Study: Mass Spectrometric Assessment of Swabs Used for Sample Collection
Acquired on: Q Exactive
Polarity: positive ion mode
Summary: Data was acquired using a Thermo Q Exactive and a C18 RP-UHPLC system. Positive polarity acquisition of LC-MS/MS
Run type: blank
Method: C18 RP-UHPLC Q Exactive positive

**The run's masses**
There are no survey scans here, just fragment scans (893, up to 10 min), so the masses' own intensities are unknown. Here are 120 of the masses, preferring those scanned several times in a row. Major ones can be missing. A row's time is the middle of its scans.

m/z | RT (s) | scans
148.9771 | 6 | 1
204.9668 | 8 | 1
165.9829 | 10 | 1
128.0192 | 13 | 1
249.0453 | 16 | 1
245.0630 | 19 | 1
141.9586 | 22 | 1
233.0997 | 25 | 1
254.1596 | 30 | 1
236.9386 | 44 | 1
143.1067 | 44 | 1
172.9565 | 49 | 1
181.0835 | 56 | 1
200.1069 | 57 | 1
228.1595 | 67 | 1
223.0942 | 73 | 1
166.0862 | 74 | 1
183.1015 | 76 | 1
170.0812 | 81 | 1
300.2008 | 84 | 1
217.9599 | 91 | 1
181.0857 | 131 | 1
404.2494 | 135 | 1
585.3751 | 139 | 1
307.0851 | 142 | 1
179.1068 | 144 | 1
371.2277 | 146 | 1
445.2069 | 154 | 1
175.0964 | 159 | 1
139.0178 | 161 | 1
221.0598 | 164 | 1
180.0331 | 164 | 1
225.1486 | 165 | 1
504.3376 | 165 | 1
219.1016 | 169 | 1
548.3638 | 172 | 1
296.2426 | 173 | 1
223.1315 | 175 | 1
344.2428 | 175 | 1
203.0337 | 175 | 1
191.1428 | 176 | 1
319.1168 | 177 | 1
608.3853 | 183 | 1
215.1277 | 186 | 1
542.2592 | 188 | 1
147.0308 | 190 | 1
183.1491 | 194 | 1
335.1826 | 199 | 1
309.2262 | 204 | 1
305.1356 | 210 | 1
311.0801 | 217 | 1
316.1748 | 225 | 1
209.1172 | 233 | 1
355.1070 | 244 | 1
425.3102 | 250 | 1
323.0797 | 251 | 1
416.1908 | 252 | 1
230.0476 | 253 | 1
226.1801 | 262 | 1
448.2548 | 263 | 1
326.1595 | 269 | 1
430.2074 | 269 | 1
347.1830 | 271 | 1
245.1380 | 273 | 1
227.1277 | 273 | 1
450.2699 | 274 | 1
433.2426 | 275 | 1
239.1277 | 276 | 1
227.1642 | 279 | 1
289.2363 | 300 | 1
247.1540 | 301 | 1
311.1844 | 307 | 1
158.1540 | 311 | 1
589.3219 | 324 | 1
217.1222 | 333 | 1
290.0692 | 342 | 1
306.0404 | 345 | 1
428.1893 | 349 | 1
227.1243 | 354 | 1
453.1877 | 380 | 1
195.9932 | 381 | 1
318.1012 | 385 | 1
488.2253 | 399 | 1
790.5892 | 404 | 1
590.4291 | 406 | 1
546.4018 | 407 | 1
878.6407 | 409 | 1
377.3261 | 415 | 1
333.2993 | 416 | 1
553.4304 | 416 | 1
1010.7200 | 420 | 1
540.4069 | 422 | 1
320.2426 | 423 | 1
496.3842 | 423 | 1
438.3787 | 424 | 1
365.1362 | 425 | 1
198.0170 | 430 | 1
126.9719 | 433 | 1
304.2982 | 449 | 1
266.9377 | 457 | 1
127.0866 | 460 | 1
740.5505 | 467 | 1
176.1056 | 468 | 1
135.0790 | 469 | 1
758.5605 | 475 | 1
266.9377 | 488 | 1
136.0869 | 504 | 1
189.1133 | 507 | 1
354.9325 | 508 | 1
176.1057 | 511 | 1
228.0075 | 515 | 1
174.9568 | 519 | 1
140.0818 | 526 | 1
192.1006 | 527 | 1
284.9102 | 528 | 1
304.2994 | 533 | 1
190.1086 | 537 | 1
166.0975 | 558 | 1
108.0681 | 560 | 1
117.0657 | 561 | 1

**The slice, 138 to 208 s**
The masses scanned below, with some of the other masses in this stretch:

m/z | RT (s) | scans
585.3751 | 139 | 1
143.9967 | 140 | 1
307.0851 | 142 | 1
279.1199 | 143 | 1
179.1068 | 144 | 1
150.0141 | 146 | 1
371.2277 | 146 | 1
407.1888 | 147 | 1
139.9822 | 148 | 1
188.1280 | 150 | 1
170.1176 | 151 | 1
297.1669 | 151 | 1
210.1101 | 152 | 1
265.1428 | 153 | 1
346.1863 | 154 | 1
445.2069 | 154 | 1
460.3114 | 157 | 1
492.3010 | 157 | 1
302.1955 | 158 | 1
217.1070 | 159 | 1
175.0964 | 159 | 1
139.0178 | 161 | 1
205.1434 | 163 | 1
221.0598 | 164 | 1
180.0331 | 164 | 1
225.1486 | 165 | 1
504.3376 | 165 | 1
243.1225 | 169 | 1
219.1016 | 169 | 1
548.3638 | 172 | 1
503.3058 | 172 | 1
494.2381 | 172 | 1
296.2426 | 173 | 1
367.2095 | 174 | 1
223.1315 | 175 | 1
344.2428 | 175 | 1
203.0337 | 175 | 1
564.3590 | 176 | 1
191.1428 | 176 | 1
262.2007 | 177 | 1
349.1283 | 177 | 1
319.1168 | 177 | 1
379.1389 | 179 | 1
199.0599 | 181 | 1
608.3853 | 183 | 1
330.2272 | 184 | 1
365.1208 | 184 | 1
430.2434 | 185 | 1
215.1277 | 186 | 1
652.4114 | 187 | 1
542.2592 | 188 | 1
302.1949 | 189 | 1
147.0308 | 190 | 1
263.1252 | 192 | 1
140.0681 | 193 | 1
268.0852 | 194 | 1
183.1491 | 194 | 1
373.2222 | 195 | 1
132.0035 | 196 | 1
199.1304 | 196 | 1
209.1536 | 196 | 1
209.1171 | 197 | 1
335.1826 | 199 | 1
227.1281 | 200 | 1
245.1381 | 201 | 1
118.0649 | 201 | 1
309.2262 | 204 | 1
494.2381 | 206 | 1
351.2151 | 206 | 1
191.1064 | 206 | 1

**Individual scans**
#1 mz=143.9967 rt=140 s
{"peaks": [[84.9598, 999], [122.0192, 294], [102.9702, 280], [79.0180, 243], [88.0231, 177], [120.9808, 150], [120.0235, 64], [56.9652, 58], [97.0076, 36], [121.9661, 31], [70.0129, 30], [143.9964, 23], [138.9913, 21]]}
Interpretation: Likely inorganic or metal-containing ion. A better scan would help confirm this. Confidence 0.78.

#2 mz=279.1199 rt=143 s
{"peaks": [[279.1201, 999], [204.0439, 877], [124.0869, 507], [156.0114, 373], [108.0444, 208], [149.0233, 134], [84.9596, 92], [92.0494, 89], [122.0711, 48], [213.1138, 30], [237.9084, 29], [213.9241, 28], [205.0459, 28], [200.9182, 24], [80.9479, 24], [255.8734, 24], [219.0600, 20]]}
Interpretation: Composition C13H20NaO5+; not identified further. This ion alone may not settle the call.

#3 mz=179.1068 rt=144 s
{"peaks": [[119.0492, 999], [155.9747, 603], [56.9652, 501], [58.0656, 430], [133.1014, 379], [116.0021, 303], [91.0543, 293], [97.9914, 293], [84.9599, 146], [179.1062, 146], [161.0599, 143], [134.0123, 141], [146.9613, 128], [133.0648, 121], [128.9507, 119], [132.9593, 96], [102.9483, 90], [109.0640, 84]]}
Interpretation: Composition C11H15O2+; not identified further. A better scan would help confirm this.

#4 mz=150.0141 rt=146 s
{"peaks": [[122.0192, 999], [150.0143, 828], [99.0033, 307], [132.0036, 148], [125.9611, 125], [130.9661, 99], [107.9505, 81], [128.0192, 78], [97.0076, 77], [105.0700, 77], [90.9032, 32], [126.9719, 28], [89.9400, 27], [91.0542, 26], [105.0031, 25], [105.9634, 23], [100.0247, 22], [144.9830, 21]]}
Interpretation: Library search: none. No formula scored well. Precursor loses H2O to 132.0036, CO to 122.0192.

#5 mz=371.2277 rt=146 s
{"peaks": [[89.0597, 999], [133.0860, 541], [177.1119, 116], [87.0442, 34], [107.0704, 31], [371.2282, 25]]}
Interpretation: Assigned ions: 133.0860 C6H13O3+, 89.0597 C4H9O2+. Composition C16H35O9+; not identified further. Confidence 0.99.

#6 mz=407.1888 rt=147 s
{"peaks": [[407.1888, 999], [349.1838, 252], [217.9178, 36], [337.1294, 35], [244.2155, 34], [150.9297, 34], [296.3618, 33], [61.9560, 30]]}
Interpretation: Tentative composition C16H32NaO10+. Confidence 0.60.

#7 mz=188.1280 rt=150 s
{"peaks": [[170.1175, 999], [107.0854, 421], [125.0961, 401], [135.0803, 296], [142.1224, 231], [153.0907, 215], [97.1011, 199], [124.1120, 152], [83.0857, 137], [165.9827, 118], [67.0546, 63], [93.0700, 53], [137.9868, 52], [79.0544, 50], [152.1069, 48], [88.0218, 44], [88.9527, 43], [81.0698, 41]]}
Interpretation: [M+H]+ of C9H17NO3; best candidate, uncertain: 9-amino-9-oxononanoic acid, NC(=O)CCCCCCCC(=O)O. Confidence 0.52.
Candidates for C9H17NO3 [M+H]+, with the chance of each:
- 9-amino-9-oxononanoic acid, NC(=O)CCCCCCCC(=O)O: 52%
- 8-amino-7-oxononanoic acid, CC(N)C(=O)CCCCCC(=O)O: 7%
- 8-amino-2-methyl-8-oxooctanoic acid, CC(CCCCCC(N)=O)C(=O)O: 5%
- none of these: 36%

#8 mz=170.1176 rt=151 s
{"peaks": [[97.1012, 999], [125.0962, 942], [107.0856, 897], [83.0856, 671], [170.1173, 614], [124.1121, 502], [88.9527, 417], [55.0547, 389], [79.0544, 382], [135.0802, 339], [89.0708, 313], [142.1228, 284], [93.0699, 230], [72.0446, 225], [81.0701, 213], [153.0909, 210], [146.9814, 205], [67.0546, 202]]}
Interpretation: Elutes with scan 7, and together they fit one molecule, C9H17NO3, as [M+H]+ there and [M+H-H2O]+ here. The ion is then C9H16NO2+.

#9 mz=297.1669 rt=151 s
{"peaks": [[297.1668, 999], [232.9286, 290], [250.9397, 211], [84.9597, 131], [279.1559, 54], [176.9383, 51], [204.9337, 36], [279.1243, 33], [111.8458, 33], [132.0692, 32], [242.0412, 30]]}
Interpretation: Likely inorganic or metal-containing ion. Confidence 0.80.

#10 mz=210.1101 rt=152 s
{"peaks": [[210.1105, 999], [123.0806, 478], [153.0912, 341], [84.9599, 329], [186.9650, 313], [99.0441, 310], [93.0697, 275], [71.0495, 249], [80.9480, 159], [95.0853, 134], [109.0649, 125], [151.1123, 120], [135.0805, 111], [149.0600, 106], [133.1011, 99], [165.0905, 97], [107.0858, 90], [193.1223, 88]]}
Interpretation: Appears at about the same time as scan 7, and together they fit one molecule, C9H17NO3, as [M+H]+ there and [M+Na]+ here. So this ion is probably C9H17NNaO3+.

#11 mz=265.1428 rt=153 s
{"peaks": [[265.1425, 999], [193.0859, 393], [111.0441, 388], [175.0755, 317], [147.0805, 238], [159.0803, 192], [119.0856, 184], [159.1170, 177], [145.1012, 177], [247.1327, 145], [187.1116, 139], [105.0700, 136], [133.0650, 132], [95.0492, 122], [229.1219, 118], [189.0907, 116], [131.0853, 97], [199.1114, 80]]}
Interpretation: Composition C15H21O4+; not identified further. Confidence 1.00.

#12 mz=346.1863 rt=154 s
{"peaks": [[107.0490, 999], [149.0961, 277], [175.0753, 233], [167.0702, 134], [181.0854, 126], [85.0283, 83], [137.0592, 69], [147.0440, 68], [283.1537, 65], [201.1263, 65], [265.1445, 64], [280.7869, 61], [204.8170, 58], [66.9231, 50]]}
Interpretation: Likely formula C16H24O7 ([M+NH4]+, ion C16H28NO7+). Confidence 0.95.
Candidates for C16H24O7 [M+NH4]+, with the chance of each:
- Rhododendrin, CC(CCc1ccc(O)cc1)OC1OC(CO)C(O)C(O)C1O: 17%
- CC(O)CCc1ccc(OC2OC(CO)C(O)C(O)C2O)cc1: 4%
- none of these: 79%

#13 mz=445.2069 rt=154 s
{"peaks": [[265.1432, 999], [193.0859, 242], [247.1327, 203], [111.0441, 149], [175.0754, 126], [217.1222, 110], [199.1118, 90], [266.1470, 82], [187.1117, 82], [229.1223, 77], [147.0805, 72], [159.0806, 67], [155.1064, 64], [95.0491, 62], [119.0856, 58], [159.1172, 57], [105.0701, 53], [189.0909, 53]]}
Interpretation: Fragments: 265.1432 C15H21O4+, 247.1327 C15H19O3+, 193.0859 C11H13O3+. [M+H]+ of C21H32O10; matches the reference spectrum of CC(C=CC1(O)C2(C)COC1(C)CC(OC1OC(CO)C(O)C(O)C1O)C2)=CC(=O)O. No standard was run, so an isomer is possible.

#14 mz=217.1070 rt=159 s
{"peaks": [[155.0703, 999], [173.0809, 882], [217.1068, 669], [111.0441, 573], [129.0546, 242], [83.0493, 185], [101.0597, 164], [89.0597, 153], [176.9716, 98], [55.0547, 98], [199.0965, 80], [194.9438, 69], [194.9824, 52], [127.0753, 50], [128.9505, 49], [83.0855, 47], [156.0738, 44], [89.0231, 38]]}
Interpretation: Peaks explained: 173.0809 C8H13O4+, 155.0703 C8H11O3+, 129.0546 C6H9O3+, 111.0441 C6H7O2+, 101.0597 C5H9O2+, 83.0493 C5H7O+. Composition C10H17O5+; not identified further. Confidence 0.99.

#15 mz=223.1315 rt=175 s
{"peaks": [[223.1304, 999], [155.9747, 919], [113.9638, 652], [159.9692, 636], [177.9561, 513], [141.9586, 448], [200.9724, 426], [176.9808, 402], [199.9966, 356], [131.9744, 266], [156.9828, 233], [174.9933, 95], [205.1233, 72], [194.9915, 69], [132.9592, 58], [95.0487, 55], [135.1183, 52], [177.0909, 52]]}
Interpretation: Likely inorganic or metal-containing ion. Confidence 0.80.

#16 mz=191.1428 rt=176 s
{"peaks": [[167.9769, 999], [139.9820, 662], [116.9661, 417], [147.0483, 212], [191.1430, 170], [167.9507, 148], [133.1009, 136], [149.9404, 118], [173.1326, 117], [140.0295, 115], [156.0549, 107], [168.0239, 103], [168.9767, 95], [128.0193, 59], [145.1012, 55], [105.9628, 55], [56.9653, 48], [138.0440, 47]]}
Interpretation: Composition C13H19O+; not identified further. A better scan would help confirm this. Some main peaks are unassigned, so the spectrum may be mixed.

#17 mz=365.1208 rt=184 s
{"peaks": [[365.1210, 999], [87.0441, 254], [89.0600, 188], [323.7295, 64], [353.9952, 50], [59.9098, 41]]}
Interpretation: Likely formula C16H22O8 ([M+Na]+, ion C16H22NaO8+). A better scan would help confirm this. Confidence 0.89.
Candidates for C16H22O8 [M+Na]+, with the chance of each:
- bis[2-(2-hydroxyethoxy)ethyl] benzene-1,2-dicarboxylate, O=C(OCCOCCO)c1ccccc1C(=O)OCCOCCO: 20%
- bis[2-(2-hydroxyethoxy)ethyl] benzene-1,4-dicarboxylate, O=C(OCCOCCO)c1ccc(C(=O)OCCOCCO)cc1: 9%
- bis(2,2-dimethoxyethyl) benzene-1,4-dicarboxylate, COC(COC(=O)c1ccc(C(=O)OCC(OC)OC)cc1)OC: 6%
- bis(2,2-dimethoxyethyl) benzene-1,2-dicarboxylate, COC(COC(=O)c1ccccc1C(=O)OCC(OC)OC)OC: 5%
- none of these: 60%

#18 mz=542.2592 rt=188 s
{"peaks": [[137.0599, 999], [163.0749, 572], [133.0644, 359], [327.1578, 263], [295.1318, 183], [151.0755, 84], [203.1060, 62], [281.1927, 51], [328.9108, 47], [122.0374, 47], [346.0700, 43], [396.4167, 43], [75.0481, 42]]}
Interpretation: Tentatively Secoisolariciresinol monoglucoside, COc1cc(CC(CO)C(COC2OC(CO)C(O)C(O)C2O)Cc2ccc(O)c(OC)c2)ccc1O or a related isomer (C26H36O11, [M+NH4]+). Confidence 0.53. Likely class: Lignan glycosides.

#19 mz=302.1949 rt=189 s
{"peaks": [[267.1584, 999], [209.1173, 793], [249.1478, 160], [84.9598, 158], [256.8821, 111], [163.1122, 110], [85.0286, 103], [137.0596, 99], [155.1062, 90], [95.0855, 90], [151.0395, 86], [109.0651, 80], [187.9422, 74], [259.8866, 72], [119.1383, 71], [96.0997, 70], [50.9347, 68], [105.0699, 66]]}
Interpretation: Tentative composition C15H28NO5+. Confidence 0.68.

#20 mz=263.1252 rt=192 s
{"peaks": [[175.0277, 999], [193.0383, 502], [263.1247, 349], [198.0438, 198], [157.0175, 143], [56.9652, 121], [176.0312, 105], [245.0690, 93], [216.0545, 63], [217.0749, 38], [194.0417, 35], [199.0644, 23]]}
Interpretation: Tentative composition C13H20NaO4+. This ion alone may not settle the call. Some main peaks are unassigned, so the spectrum may be mixed.

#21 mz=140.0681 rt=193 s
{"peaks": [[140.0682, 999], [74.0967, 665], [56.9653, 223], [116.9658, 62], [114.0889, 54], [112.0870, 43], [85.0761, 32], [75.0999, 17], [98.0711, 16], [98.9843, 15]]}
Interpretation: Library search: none. No formula scored well.

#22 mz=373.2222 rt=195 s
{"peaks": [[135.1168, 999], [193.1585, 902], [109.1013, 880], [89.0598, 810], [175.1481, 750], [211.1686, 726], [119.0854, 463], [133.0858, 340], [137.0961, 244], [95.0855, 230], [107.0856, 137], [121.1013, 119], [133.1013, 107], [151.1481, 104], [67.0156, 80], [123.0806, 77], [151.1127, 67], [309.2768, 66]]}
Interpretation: Peaks explained: 193.1585 C13H21O+, 135.1168 C10H15+. Likely formula C19H32O7 ([M+H]+, ion C19H33O7+). Confidence 0.94. Likely class: Fatty Acyls.
Candidates for C19H32O7 [M+H]+, with the chance of each:
- CC1=CC(=O)CC(C)(C)C1CCC(C)OC1OC(CO)C(O)C(O)C1O: 12%
- none of these: 88%

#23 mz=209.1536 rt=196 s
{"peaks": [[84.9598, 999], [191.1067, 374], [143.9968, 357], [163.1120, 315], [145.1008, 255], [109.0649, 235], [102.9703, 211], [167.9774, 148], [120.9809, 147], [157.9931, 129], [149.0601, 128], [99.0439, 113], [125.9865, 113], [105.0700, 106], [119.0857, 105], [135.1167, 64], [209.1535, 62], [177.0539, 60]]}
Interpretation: Tentative composition C13H21O2+. Some main peaks are unassigned, so the spectrum may be mixed.

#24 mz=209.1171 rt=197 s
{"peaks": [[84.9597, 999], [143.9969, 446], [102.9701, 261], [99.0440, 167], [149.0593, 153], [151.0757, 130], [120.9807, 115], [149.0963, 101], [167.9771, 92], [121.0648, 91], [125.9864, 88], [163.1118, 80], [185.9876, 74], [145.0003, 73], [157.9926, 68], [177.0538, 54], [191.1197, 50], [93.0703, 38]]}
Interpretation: Composition C12H17O3+; not identified further. A better scan would help confirm this. Some main peaks are unassigned, so the spectrum may be mixed.

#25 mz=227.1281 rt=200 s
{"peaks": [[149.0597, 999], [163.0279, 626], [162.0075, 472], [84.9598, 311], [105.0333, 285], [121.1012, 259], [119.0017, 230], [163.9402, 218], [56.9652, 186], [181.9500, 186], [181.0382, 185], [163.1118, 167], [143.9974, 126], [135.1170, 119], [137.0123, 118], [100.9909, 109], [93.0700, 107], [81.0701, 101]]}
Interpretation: Fragments: 149.0597 C9H9O2+, 121.1012 C9H13+, 105.0333 C7H5O+. Tentative composition C12H19O4+. Some main peaks are unassigned, so the spectrum may be mixed.

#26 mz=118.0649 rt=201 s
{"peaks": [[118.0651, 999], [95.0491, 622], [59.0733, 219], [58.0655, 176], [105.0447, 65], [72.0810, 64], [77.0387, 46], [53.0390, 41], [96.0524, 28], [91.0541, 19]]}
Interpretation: Composition C8H8N+; not identified further.

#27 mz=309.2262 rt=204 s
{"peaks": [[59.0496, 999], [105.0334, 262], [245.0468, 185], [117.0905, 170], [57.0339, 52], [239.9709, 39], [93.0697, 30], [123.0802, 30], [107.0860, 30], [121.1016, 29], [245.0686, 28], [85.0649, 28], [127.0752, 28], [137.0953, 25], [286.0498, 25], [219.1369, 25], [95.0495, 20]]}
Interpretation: Likely formula C15H32O6 ([M+H]+, ion C15H33O6+). Confidence 0.95. Likely class: Organooxygen compounds.
Candidates for C15H32O6 [M+H]+, with the chance of each:
- PPG (5), CC(O)COC(C)COC(C)COC(C)COC(C)CO: 19%
- OCCCOCCCOCCCOCCCOCCCO: 4%
- CC(O)COCC(C)OC(C)COCC(C)OC(C)CO: 3%
- 2-[2,3-bis(1-hydroxypropan-2-yloxy)hexoxy]propan-1-ol, CCCC(OC(C)CO)C(COC(C)CO)OC(C)CO: 3%
- none of these: 71%

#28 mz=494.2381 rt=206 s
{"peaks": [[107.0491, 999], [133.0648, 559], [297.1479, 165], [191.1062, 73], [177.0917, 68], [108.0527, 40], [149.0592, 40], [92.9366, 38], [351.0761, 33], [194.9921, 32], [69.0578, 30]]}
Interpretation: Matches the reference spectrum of 1,7-bis(4-hydroxyphenyl)-5-[(2R,3R,4S,5S,6R)-3,4,5-trihydroxy-6-(hydroxymethyl)oxan-2-yl]oxyheptan-3-one. Formula C25H32O9, ion [M+NH4]+, structure O=C(CCc1ccc(O)cc1)CC(CCc1ccc(O)cc1)OC1OC(CO)C(O)C(O)C1O. Isomers are not excluded.

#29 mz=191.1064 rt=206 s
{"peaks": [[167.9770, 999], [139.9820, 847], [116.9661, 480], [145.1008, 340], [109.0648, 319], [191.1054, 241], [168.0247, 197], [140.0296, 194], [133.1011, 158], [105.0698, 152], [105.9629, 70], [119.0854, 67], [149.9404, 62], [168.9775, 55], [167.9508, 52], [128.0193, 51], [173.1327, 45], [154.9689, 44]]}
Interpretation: Composition C12H15O2+; not identified further. A better scan would help confirm this. Some main peaks are unassigned, so the spectrum may be mixed.

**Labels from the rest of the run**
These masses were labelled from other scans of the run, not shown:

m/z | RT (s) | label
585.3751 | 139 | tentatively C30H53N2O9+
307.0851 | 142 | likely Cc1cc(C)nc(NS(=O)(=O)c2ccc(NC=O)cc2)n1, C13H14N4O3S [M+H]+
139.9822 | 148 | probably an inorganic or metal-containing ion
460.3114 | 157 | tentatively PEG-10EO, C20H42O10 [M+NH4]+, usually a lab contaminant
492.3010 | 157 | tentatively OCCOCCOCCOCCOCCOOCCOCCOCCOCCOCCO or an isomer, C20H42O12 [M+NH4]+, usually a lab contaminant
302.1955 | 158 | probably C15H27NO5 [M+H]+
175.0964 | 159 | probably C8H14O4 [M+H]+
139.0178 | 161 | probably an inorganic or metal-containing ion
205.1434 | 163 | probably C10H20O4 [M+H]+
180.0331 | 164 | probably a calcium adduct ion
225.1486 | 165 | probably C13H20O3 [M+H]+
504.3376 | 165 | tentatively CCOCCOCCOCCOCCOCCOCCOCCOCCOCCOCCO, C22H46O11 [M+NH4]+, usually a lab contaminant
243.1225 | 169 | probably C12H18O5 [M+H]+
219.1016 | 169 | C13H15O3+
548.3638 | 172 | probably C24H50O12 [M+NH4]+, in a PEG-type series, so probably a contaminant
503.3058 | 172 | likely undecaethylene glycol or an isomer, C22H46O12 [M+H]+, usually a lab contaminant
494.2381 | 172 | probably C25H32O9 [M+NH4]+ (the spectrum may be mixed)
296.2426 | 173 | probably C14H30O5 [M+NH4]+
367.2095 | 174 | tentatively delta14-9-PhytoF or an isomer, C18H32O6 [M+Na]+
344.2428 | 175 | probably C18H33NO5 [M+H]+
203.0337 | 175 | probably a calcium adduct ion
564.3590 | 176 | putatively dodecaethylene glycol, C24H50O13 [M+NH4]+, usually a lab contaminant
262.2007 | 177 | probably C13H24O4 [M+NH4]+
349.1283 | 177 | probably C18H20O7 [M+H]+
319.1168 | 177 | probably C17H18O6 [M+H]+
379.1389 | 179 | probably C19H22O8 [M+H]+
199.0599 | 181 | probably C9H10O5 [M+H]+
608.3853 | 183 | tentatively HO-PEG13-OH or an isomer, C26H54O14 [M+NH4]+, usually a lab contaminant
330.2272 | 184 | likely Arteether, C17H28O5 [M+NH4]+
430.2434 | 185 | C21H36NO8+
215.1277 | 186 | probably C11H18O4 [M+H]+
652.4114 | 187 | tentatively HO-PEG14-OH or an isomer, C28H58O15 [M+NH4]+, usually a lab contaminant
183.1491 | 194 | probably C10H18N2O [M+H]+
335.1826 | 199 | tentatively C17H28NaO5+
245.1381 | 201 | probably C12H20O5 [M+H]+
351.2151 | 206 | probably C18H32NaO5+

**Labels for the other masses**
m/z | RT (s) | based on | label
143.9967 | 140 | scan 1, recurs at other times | probably an inorganic or metal-containing ion (perhaps background, or a peak's tail)
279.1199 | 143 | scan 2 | probably C13H20NaO5+
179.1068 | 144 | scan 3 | probably C11H15O2+
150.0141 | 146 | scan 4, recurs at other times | unlabelled (perhaps background, or a peak's tail)
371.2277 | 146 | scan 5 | C16H35O9+
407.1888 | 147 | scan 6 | tentatively C16H32NaO10+
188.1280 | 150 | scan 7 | tentatively 9-amino-9-oxononanoic acid, C9H17NO3 [M+H]+
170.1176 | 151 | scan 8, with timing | probably [M+H-H2O]+ of the molecule that gives 188.1280 (tentatively 9-amino-9-oxononanoic acid)
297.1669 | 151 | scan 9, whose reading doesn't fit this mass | unlabelled
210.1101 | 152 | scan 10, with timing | probably [M+Na]+ of the molecule that gives 188.1280 (tentatively 9-amino-9-oxononanoic acid)
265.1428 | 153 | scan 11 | C15H21O4+
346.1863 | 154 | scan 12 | probably C16H24O7 [M+NH4]+
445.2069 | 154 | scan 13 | putatively CC(C=CC1(O)C2(C)COC1(C)CC(OC1OC(CO)C(O)C(O)C1O)C2)=CC(=O)O or an isomer, C21H32O10 [M+H]+
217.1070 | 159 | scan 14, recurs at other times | C10H17O5+ (perhaps background, or a peak's tail)
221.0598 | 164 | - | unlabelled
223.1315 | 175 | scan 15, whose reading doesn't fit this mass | unlabelled
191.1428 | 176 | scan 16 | probably C13H19O+ (the spectrum may be mixed)
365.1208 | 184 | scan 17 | probably C16H22O8 [M+Na]+
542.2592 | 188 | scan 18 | tentatively Secoisolariciresinol monoglucoside or an isomer, C26H36O11 [M+NH4]+
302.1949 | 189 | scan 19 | tentatively C15H28NO5+
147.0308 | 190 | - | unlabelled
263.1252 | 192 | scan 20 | tentatively C13H20NaO4+ (the spectrum may be mixed)
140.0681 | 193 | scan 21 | unlabelled
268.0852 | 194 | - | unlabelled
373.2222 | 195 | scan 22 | probably C19H32O7 [M+H]+
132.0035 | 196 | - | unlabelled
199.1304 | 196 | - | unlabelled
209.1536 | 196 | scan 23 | tentatively C13H21O2+ (the spectrum may be mixed)
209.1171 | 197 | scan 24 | probably C12H17O3+ (the spectrum may be mixed)
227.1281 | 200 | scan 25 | tentatively C12H19O4+ (the spectrum may be mixed)
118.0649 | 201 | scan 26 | probably C8H8N+
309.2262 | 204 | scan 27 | probably C15H32O6 [M+H]+
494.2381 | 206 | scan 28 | putatively 1,7-bis(4-hydroxyphenyl)-5-[(2R,3R,4S,5S,6R)-3,4,5-trihydroxy-6-(hydroxymethyl)oxan-2-yl]oxyheptan-3-one or an isomer, C25H32O9 [M+NH4]+
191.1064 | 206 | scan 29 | probably C12H15O2+ (the spectrum may be mixed)

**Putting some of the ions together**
- At 150 s, 3 masses probably come from one molecule, tentatively 9-amino-9-oxononanoic acid (C9H17NO3): 188.1280 [M+H]+, 210.1101 [M+Na]+ and 170.1176 [M+H-H2O]+.